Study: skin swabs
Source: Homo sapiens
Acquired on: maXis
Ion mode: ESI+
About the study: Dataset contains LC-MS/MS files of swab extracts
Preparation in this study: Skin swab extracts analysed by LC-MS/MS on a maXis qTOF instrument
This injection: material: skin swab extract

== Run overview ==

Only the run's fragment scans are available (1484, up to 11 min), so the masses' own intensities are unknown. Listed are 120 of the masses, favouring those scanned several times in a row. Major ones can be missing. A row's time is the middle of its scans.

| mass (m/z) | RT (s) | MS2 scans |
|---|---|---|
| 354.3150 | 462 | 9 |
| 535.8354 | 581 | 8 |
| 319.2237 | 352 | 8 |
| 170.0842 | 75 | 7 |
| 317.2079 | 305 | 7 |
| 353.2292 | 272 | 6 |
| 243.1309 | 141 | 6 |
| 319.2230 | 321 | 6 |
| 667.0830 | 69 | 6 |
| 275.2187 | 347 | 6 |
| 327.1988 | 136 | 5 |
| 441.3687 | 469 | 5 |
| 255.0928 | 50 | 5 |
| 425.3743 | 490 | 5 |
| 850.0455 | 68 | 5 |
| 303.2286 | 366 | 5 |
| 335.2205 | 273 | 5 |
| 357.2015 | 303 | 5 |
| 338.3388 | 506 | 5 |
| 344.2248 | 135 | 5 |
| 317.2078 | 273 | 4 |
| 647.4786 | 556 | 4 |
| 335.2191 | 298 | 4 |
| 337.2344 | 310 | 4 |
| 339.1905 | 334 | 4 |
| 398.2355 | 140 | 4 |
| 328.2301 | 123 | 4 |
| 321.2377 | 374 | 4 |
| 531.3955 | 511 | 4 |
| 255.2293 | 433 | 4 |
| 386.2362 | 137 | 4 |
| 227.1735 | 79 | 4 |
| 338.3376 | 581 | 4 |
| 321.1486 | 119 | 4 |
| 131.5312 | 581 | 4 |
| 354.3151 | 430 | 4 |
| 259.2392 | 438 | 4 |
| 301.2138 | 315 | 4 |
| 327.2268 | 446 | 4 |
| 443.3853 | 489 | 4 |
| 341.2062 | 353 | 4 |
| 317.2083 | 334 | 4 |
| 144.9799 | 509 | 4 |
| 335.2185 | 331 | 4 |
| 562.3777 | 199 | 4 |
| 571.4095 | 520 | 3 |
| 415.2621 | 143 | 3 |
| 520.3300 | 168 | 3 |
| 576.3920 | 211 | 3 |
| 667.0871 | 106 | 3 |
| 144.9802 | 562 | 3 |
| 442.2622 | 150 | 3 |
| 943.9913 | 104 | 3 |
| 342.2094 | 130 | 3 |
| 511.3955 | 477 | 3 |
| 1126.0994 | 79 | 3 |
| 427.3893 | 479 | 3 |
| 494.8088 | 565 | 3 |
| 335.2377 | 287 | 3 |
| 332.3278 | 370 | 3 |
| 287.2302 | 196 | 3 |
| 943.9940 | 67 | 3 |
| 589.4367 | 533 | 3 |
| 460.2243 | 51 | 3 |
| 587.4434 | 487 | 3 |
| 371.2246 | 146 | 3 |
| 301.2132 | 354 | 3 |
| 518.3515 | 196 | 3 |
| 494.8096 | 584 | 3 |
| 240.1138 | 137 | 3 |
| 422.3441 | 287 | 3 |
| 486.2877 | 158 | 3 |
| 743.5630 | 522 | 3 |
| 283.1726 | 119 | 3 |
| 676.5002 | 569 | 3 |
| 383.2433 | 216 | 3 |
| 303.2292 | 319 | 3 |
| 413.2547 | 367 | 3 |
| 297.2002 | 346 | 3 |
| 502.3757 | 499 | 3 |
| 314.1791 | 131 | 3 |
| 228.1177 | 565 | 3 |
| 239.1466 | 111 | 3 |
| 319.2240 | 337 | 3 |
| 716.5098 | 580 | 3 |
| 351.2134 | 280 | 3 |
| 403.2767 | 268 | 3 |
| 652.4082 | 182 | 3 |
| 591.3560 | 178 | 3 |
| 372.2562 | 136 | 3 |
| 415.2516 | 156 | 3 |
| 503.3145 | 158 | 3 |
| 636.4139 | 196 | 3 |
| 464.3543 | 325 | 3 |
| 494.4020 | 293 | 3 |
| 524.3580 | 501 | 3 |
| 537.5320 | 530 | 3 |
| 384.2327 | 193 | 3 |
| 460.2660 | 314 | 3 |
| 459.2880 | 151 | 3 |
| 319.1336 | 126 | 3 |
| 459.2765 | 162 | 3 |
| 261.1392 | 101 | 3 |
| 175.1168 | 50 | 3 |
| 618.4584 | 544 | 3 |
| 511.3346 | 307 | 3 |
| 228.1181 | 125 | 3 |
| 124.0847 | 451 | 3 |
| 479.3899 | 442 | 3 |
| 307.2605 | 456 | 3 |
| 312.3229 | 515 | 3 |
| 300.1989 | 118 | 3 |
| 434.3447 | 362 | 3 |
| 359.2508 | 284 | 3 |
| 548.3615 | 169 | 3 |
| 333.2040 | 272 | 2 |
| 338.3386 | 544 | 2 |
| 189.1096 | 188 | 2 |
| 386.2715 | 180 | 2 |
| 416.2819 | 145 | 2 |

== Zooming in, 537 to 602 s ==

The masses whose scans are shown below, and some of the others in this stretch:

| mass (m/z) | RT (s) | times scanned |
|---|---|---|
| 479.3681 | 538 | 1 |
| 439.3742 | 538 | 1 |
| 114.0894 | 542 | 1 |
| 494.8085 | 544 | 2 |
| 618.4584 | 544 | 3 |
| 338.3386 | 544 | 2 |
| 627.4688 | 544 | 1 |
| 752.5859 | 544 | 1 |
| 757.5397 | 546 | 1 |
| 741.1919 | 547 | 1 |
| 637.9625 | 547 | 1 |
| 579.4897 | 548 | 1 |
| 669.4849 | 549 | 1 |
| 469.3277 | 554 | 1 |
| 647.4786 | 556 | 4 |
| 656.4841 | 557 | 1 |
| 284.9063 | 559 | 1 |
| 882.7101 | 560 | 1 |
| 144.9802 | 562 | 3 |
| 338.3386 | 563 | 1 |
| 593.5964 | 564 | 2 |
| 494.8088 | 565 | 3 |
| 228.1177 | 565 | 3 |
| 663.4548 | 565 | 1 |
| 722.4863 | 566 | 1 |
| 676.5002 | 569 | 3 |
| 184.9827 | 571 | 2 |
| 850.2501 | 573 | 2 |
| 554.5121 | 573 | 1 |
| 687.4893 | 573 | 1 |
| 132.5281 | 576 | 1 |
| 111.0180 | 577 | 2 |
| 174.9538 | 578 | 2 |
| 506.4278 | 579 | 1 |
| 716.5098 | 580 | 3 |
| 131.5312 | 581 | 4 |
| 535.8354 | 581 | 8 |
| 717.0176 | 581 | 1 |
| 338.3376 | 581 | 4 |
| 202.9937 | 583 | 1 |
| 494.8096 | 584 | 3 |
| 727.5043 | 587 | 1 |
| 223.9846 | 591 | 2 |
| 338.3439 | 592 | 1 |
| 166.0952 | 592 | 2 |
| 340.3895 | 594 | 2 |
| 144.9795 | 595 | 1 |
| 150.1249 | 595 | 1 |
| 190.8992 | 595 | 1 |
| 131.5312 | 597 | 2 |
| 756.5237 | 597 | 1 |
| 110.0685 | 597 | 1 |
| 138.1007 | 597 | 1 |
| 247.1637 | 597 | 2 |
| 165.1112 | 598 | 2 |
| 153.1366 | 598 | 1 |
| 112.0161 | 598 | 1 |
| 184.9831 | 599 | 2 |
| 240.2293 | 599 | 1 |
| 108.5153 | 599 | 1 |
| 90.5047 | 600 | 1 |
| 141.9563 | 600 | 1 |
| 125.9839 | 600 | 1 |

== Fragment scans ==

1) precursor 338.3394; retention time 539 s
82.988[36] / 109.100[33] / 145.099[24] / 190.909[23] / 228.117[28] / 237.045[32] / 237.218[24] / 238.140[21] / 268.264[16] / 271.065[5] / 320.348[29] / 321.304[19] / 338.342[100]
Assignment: Tentative composition C22H44NO+. This scan alone may not settle the call. Some main peaks are unassigned, so the spectrum may be mixed.

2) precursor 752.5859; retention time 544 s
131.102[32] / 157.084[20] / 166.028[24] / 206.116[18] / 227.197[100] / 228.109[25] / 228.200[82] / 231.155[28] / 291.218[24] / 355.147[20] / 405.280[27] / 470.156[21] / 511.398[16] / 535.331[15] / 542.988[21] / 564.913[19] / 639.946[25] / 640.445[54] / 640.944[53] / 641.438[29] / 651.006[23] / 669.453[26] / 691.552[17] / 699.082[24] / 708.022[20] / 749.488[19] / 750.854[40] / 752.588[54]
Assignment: Tentative composition C40H82NO11+. This scan alone may not settle the call. Some main peaks are unassigned, so the spectrum may be mixed.

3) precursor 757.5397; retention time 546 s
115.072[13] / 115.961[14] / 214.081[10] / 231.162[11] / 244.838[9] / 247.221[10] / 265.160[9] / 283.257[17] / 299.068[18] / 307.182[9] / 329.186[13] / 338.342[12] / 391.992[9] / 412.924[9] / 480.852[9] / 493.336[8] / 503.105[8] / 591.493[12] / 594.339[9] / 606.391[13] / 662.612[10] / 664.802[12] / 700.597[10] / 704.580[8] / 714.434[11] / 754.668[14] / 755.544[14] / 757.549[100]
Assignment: Tentative composition C40H78NaO11+. This ion alone may not settle the call.

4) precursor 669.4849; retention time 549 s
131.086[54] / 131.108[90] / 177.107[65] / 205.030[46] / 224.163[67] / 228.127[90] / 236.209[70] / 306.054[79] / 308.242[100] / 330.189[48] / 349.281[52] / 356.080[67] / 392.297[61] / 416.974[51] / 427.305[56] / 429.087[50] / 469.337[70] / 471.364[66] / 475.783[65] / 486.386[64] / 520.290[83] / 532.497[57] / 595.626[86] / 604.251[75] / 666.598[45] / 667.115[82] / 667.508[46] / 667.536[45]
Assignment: Tentative composition C36H70NaO9+. This ion alone may not settle the call.

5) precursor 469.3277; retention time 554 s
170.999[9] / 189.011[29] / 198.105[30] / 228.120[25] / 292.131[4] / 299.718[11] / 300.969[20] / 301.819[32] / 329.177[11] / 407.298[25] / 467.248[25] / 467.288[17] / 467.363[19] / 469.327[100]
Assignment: Ion formula C28H46NaO4+; adduct and structure open. This ion alone may not settle the call.

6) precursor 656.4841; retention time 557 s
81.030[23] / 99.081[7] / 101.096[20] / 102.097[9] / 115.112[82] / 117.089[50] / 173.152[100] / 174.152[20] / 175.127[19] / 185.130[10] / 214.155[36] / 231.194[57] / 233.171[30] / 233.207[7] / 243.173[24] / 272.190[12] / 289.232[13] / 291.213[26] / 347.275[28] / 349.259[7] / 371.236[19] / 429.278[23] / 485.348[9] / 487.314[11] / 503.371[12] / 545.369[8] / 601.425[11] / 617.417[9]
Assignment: Likely formula C33H66O11 ([M+NH4]+, ion C33H70NO11+).
Annotated peaks:
  99.081: C6H11O+
  101.096: C6H13O+
  115.112: C7H15O+
  173.152: C10H21O2+
  185.130: C14H17+
  231.194: C13H27O3+
  243.173: C17H23O+
  349.259: C18H37O6+
  487.314: C22H47O11+

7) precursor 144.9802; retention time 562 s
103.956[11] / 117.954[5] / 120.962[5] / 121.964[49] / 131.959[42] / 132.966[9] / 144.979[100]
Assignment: Likely inorganic or metal-containing ion.

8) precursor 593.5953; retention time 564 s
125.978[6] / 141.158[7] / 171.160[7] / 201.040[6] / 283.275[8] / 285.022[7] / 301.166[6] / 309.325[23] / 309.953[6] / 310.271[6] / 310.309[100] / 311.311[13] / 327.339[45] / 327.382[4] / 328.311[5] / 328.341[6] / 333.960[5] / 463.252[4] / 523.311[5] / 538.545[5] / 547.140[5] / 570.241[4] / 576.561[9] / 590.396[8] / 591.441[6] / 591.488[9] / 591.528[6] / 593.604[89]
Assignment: Tentative composition C38H77N2O2+.
Structure candidates for C38H76N2O2 [M+H]+, most likely first:
  0.43 CCCCCCCCCCCCCCCCCC(=O)NCCNC(=O)CCCCCCCCCCCCCCCCC
  0.57 other
Annotated peaks:
  283.275: C17H35N2O+
  309.325: C20H41N2+
  310.271: C19H36NO2+
  310.309: C20H40NO+
  327.339: C20H43N2O+
  593.604: C38H77N2O2+ precursor

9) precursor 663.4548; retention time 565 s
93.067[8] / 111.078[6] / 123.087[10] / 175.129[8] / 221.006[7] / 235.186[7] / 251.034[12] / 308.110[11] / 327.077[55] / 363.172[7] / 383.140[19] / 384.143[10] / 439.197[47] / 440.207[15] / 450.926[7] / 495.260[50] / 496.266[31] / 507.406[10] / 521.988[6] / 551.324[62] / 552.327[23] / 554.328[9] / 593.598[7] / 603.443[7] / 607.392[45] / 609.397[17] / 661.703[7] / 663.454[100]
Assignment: Ion formula C42H64O4P+; adduct and structure open. Class: Organic phosphoric acids and derivatives.
Structure candidates for C42H63O4P [M+H]+, most likely first:
  0.20 Tris(2,4-di-tert-butylphenyl)phosphate, CC(C)(C)c1ccc(OP(=O)(Oc2ccc(C(C)(C)C)cc2C(C)(C)C)Oc2ccc(C(C)(C)C)cc2C(C)(C)C)c(C(C)(C)C)c1
  0.80 other
Annotated peaks:
  383.140: C22H24O4P+
  495.260: C30H40O4P+
  551.324: C34H48O4P+
  607.392: C38H56O4P+ (loss of C4H8)
  663.454: C42H64O4P+ precursor

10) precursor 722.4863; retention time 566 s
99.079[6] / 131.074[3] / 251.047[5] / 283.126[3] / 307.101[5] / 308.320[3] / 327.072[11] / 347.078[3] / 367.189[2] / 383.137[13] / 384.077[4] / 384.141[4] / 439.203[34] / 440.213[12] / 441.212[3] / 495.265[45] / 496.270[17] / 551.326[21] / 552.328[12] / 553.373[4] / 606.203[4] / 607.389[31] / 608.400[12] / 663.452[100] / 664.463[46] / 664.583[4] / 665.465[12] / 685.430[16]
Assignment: Tentative composition C44H69NO5P+.
Annotated peaks:
  99.079: C6H11O+
  383.137: C22H24O4P+
  439.203: C26H32O4P+
  495.265: C30H40O4P+
  551.326: C34H48O4P+
  552.328: C33H47NO4P+
  607.389: C38H56O4P+
  663.452: C42H64O4P+ (loss of C2H5NO)

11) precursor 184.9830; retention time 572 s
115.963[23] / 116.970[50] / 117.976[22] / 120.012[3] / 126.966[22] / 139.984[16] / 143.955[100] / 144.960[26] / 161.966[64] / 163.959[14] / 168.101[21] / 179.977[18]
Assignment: Likely inorganic or metal-containing ion.

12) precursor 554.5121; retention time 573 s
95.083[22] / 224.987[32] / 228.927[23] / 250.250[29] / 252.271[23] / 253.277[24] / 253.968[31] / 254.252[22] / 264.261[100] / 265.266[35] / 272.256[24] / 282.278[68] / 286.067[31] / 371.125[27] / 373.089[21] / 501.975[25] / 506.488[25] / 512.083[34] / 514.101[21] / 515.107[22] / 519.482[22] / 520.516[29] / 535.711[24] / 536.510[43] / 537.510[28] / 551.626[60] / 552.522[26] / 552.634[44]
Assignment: Tentative composition C34H68NO4+. Some main peaks are unassigned, so the spectrum may be mixed.

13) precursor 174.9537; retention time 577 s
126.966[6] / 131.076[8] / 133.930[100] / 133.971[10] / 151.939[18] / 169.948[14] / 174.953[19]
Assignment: Likely inorganic or metal-containing ion. This scan alone may not settle the call.

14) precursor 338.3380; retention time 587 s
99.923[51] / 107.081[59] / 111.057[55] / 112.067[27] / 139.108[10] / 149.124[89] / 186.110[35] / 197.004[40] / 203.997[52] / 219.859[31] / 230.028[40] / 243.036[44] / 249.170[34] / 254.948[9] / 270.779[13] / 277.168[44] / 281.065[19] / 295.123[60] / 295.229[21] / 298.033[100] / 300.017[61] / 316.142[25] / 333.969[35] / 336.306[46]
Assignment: Tentative composition C22H44NO+. This scan alone may not settle the call. Some main peaks are unassigned, so the spectrum may be mixed.

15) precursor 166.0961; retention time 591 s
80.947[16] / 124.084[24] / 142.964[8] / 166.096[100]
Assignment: Ion formula C8H12N3O+; adduct and structure open. This scan alone may not settle the call.

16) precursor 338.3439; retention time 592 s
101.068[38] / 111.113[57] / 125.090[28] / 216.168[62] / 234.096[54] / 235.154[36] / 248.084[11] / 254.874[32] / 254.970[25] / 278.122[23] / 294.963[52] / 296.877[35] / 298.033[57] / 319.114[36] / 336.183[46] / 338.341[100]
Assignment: Tentative composition C22H44NO+. This scan alone may not settle the call. Some main peaks are unassigned, so the spectrum may be mixed.

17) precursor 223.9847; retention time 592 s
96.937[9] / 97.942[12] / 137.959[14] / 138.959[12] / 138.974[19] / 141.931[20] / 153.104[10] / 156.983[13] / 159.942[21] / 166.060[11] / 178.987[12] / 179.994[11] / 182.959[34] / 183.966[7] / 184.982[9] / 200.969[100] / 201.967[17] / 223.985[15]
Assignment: Likely inorganic or metal-containing ion. This scan alone may not settle the call.

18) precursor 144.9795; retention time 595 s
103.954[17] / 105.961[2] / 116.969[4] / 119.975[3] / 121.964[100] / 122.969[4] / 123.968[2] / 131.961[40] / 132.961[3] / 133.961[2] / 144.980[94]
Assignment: Likely inorganic or metal-containing ion.

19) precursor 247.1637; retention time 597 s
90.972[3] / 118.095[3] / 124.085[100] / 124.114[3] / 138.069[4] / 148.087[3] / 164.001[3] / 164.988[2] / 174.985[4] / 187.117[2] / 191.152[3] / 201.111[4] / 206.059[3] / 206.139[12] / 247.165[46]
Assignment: Ion formula C12H19N6+; adduct and structure open. This scan alone may not settle the call.
Annotated peaks:
  124.085: C6H10N3+
  206.139: C10H16N5+ (loss of C2H3N)
  247.165: C12H19N6+ precursor

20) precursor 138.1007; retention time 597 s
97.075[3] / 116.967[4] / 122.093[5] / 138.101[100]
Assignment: Tentative composition C7H12N3+. This scan alone may not settle the call.

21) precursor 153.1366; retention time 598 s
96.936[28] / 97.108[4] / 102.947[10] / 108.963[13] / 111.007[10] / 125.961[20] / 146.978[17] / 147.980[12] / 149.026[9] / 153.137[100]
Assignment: Tentative composition C9H17N2+. This scan alone may not settle the call.

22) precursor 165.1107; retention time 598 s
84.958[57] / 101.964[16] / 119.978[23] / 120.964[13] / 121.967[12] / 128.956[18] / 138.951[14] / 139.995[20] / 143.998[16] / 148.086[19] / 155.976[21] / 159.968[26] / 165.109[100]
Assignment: Tentative composition C6H14N4Na+. This scan alone may not settle the call. Some main peaks are unassigned, so the spectrum may be mixed.

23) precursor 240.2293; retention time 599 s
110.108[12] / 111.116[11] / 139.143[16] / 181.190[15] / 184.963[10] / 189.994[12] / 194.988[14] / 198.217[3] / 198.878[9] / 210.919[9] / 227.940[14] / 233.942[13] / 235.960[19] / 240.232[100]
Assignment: Tentative composition C15H30NO+. This scan alone may not settle the call.

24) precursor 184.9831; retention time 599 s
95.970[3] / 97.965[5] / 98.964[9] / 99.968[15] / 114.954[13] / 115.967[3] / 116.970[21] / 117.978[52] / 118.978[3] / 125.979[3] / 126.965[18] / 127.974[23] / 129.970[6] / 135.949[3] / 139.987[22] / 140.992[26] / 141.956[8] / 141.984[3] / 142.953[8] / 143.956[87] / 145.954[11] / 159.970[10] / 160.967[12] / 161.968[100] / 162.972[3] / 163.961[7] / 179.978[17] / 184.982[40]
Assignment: Likely inorganic or metal-containing ion.

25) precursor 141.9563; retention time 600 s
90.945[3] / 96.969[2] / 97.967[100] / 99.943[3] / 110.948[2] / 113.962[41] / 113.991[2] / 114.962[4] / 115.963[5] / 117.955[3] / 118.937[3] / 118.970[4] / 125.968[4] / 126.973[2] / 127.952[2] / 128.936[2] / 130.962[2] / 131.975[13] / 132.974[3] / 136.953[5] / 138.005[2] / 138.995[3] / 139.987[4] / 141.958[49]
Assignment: Likely inorganic or metal-containing ion.

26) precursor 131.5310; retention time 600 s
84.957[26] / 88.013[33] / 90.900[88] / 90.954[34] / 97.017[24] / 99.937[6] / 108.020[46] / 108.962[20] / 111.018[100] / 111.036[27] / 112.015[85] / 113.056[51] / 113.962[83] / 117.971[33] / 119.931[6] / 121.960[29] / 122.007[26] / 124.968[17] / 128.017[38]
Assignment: Likely inorganic or metal-containing ion. This scan alone may not settle the call.

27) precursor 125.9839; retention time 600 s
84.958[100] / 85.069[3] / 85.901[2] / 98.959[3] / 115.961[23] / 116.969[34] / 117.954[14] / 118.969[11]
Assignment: Likely inorganic or metal-containing ion.

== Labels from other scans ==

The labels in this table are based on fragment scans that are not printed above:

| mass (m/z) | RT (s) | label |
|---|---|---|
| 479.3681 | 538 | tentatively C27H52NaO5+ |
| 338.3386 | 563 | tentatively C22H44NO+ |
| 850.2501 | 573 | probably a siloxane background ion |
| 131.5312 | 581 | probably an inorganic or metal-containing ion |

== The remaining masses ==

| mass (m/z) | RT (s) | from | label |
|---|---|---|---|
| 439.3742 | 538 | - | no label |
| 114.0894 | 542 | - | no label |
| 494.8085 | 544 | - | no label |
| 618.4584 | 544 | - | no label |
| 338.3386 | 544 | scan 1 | tentatively C22H44NO+ (the spectrum may be mixed) |
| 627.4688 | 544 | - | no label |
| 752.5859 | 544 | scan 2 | tentatively C40H82NO11+ (the spectrum may be mixed) |
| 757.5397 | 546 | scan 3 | tentatively C40H78NaO11+ |
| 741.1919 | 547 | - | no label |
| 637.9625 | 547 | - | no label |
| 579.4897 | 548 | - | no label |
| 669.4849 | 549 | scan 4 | tentatively C36H70NaO9+ |
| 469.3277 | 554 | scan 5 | probably C28H46NaO4+ |
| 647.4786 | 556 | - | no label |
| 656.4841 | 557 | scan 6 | probably C33H66O11 [M+NH4]+ |
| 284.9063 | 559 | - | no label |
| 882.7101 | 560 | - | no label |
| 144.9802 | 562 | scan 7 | probably an inorganic or metal-containing ion |
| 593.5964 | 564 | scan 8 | tentatively C38H77N2O2+ |
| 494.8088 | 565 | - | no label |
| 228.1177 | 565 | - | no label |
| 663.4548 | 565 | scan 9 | C42H64O4P+ |
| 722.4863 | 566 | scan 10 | tentatively C44H69NO5P+ |
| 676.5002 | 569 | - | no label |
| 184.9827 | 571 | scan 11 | probably an inorganic or metal-containing ion |
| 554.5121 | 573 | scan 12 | tentatively C34H68NO4+ (the spectrum may be mixed) |
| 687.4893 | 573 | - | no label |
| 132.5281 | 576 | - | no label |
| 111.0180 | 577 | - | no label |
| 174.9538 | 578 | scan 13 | probably an inorganic or metal-containing ion |
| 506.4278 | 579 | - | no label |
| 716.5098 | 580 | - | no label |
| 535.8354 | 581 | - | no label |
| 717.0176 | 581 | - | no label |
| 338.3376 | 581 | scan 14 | tentatively C22H44NO+ (the spectrum may be mixed) |
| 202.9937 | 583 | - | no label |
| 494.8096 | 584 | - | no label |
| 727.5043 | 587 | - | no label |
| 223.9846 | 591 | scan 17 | probably an inorganic or metal-containing ion |
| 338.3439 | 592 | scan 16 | tentatively C22H44NO+ (the spectrum may be mixed) |
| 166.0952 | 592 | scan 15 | probably C8H12N3O+ |
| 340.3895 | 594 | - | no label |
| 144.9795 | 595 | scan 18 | probably an inorganic or metal-containing ion |
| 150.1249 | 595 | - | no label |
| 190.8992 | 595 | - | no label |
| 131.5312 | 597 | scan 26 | probably an inorganic or metal-containing ion |
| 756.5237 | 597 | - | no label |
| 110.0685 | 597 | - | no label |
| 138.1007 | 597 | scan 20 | tentatively C7H12N3+ |
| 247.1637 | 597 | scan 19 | probably C12H19N6+ |
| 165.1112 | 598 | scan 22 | tentatively C6H14N4Na+ (the spectrum may be mixed) |
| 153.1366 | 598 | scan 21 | tentatively C9H17N2+ |
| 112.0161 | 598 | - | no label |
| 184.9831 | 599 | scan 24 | probably an inorganic or metal-containing ion |
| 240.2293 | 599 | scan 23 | tentatively C15H30NO+ |
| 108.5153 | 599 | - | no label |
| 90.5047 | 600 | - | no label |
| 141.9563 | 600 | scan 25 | probably an inorganic or metal-containing ion |
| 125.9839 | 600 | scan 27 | probably an inorganic or metal-containing ion |